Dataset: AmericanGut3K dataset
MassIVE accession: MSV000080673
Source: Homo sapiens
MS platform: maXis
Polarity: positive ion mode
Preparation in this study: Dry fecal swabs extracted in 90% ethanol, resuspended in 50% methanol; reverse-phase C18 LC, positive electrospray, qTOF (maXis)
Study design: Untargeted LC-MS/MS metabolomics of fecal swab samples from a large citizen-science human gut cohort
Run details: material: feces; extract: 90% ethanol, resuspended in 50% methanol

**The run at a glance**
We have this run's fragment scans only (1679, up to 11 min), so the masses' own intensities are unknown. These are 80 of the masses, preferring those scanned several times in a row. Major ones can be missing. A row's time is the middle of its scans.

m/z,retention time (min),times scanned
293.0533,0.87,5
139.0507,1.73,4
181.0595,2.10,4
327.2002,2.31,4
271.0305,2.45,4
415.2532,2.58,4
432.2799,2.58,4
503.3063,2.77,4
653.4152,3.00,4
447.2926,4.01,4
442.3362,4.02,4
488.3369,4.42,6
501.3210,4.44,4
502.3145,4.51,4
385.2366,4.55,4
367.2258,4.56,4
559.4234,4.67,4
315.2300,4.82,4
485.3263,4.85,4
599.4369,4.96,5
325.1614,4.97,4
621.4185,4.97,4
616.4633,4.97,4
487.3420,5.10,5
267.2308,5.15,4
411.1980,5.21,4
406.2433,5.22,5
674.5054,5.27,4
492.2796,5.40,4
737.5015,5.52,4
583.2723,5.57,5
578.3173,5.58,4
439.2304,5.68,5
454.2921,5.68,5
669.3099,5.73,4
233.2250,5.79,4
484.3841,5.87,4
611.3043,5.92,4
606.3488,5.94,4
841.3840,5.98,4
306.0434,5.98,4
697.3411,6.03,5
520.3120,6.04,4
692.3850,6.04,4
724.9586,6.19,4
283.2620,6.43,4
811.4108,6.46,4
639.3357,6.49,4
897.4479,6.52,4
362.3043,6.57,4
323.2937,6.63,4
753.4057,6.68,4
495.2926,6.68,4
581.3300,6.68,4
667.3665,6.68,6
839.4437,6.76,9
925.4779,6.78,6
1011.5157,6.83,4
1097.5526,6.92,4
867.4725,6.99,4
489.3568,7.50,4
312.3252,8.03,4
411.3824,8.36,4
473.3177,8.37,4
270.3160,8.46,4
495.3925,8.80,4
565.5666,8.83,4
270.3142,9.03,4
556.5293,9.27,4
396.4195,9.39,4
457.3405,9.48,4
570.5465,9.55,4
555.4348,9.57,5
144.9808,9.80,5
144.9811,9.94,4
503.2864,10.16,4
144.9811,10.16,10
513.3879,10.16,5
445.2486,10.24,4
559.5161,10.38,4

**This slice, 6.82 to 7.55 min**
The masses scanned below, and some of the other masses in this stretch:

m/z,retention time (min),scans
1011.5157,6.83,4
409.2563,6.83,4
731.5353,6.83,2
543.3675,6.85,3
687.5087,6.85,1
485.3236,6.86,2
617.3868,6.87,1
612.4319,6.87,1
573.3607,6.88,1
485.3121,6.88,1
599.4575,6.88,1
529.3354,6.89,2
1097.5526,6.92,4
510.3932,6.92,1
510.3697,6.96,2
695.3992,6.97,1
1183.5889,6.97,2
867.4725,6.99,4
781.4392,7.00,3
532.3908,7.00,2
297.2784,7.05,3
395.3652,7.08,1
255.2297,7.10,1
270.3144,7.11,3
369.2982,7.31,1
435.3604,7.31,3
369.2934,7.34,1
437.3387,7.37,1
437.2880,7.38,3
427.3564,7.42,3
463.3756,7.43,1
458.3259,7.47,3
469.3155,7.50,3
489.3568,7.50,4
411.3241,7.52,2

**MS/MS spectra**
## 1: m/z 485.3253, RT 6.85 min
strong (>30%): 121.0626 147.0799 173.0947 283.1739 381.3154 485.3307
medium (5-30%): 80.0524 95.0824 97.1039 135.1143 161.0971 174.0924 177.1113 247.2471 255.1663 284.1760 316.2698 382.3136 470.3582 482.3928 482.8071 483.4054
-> Ion formula probably C30H45O5+. Some main peaks are unassigned, so the spectrum may be mixed.

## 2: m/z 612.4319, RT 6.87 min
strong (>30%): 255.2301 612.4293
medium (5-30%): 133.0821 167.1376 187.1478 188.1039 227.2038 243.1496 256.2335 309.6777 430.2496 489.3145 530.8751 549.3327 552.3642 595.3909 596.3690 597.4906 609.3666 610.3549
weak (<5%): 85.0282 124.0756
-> Likely formula C30H58O11 ([M+NH4]+, ion C30H62NO11+). A better scan would help confirm this.
Peak formulas, by exact mass:
- m/z 85.0282 C4H5O2+
- m/z 187.1478 C14H19+
- m/z 255.2301 C16H31O2+
- m/z 612.4293 C30H62NO11+ (precursor)
Possible structures for C30H58O11 [M+NH4]+ (probability):
- CCCCCCCCCCCCCC(=O)OCCOCCOCCOCCOCCOCCOCCOCC(=O)O (in silico) 14%
- other 86%

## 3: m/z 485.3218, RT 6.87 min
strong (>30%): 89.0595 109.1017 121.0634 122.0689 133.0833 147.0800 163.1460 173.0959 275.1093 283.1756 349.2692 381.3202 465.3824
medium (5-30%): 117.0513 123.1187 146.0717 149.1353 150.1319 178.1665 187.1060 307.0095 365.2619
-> Low-mass fragments fit 109.1017 C8H13+, 89.0595 C4H9O2+. Possible markers: 89.0595 (polyethylene glycol unit). No confident formula. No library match.

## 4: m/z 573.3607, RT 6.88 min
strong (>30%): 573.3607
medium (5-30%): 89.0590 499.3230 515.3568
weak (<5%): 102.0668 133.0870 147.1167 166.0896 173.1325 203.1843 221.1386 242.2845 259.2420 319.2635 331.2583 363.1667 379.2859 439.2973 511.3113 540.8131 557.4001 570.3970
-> Likely formula C28H54O10 ([M+Na]+, ion C28H54NaO10+). A better scan would help confirm this.
Peak formulas, by exact mass:
- m/z 89.0590 C4H9O2+
- m/z 147.1167 C11H15+
- m/z 173.1325 C13H17+
- m/z 221.1386 C10H21O5+
- m/z 259.2420 C19H31+
- m/z 331.2583 C20H36NaO2+
- m/z 573.3607 C28H54NaO10+ (precursor)
Possible structures for C28H54O10 [M+Na]+ (probability):
- CCCCCCCCCCCCCC(=O)OCCOCCOCCOCCOCCOCCOCC(=O)O (in silico) 19%
- other 81%

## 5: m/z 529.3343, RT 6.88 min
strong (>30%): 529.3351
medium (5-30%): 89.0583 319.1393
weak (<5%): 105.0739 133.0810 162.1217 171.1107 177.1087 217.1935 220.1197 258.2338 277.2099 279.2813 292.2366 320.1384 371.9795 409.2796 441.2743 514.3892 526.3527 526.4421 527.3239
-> Composition C26H50NaO9+; not identified further. A better scan would help confirm this.

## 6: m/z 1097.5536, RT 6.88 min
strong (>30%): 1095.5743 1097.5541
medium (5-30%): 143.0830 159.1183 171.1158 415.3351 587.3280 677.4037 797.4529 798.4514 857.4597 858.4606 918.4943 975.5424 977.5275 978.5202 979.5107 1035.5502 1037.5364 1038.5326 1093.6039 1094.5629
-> Ion formula probably C53H86NaO22+. A better scan would help confirm this.
Peak formulas, by exact mass:
- m/z 171.1158 C13H15+
- m/z 1035.5502 C52H84NaO19+ (loss of CH2O3)
- m/z 1097.5541 C53H86NaO22+ (precursor)

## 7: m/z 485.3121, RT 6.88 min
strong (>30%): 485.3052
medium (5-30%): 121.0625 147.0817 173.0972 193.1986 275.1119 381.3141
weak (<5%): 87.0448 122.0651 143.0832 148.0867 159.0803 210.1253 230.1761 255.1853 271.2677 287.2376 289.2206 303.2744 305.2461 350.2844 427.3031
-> Neutral losses: C6H12O6 to 305.2461. Low-mass fragments fit 87.0448 C4H7O2+. No confident formula. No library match.

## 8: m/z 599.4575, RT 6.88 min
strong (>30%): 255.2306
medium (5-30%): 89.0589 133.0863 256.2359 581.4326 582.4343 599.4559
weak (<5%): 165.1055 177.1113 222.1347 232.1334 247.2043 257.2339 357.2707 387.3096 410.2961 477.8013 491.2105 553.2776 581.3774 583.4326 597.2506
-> Ion formula probably C40H59N2O2+. This spectrum alone may not be enough to confirm it.
Peak formulas, by exact mass:
- m/z 255.2306 C16H31O2+
- m/z 599.4559 C40H59N2O2+ (precursor)

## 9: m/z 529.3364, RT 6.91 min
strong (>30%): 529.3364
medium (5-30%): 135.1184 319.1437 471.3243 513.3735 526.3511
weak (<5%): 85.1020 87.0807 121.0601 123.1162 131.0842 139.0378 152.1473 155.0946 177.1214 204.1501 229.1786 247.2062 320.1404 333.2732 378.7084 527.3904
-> Composition C26H50NaO9+; not identified further. A better scan would help confirm this.

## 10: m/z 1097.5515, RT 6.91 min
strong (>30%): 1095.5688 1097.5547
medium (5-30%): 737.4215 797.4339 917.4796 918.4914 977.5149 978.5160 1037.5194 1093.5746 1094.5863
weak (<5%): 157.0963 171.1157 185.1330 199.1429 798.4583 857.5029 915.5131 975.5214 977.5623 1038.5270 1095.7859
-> Ion formula probably C53H86NaO22+. A better scan would help confirm this.

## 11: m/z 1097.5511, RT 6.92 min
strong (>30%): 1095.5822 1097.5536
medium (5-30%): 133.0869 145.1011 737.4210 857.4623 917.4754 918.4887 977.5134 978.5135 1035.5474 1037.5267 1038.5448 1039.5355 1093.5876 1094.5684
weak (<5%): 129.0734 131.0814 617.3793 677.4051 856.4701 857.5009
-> Ion formula probably C53H86NaO22+. A better scan would help confirm this.
Peak formulas, by exact mass:
- m/z 145.1011 C11H13+
- m/z 617.3793 C37H54NaO6+
- m/z 737.4210 C41H62NaO10+
- m/z 918.4887 C47H75NaO16+•
- m/z 977.5134 C51H77O18+
- m/z 1035.5474 C52H84NaO19+ (loss of CH2O3)
- m/z 1037.5267 C51H82NaO20+ (loss of C2H4O2)
- m/z 1097.5536 C53H86NaO22+ (precursor)

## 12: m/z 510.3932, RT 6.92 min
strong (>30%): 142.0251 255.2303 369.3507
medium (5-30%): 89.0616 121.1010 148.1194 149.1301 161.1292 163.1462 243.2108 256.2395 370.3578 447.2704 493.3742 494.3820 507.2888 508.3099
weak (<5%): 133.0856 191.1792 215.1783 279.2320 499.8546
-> Ion formula probably C26H57NO6P+. A better scan would help confirm this.
Peak formulas, by exact mass:
- m/z 121.1010 C9H13+
- m/z 142.0251 C2H9NO4P+
- m/z 191.1792 C14H23+
- m/z 215.1783 C16H23+
- m/z 243.2108 C18H27+
- m/z 255.2303 C16H31O2+
- m/z 279.2320 C18H31O2+

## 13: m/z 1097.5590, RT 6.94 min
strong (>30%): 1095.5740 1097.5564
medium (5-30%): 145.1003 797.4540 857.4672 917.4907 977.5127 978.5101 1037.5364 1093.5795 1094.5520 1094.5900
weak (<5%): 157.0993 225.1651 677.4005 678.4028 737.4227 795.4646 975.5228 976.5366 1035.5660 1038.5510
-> Neutral losses: C2H4O2 to 1037.5364, C6H12O6 to 917.4907. Low-mass fragments fit 145.1003 C11H13+. No confident formula. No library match.

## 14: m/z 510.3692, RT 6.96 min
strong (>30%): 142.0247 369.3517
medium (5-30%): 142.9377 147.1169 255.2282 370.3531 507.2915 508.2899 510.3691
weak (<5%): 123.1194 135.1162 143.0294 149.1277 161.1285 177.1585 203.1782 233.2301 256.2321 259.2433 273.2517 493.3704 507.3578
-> Composition C29H53NO4P+; not identified further. A better scan would help confirm this.

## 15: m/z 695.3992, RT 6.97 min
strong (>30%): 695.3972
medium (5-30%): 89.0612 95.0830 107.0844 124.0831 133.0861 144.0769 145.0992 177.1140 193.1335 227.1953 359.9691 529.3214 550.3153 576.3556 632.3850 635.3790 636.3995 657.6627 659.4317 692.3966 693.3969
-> Ion formula probably C35H60NaO12+. A better scan would help confirm this.

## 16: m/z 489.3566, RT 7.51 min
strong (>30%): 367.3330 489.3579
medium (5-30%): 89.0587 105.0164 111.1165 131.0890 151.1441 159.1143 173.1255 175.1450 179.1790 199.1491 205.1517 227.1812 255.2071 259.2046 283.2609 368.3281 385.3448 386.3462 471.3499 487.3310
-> Composition C30H49O5+; not identified further.
Peak formulas, by exact mass:
- m/z 111.1165 C8H15+
- m/z 179.1790 C13H23+
- m/z 259.2046 C18H27O+
- m/z 283.2609 C18H35O2+
- m/z 367.3330 C27H43+ (loss of C3H6O5)
- m/z 385.3448 C27H45O+ (loss of C3H4O4)
- m/z 489.3579 C30H49O5+ (precursor)

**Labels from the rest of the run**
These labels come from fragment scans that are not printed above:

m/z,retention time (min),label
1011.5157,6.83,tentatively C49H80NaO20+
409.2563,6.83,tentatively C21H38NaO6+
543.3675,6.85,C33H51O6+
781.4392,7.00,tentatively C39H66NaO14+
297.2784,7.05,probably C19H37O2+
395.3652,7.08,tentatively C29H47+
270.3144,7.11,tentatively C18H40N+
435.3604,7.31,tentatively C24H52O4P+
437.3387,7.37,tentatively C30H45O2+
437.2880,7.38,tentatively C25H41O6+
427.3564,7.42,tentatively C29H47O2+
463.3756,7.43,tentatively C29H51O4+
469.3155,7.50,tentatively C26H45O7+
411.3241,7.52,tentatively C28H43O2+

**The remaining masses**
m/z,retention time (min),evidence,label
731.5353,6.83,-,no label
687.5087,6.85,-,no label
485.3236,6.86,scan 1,tentatively C30H45O5+ (the spectrum may be mixed)
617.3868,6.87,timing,probably [M+Na]+ of the molecule that gives 612.4319 (C30H58O11)
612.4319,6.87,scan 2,probably C30H58O11 [M+NH4]+
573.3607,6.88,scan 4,probably C28H54O10 [M+Na]+
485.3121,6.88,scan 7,no label
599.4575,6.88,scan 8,tentatively C40H59N2O2+
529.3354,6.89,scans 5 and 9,probably C26H50NaO9+
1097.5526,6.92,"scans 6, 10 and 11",tentatively C53H86NaO22+
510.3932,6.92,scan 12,tentatively C26H57NO6P+
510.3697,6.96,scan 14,probably C29H53NO4P+
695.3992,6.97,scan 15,tentatively C35H60NaO12+
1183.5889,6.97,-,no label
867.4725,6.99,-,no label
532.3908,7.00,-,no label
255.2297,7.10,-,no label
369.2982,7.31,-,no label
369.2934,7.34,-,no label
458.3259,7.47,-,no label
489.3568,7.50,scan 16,C30H49O5+

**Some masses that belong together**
- At 6.87 min, 2 masses probably come from one molecule, C30H58O11: 612.4319 [M+NH4]+ and 617.3868 [M+Na]+.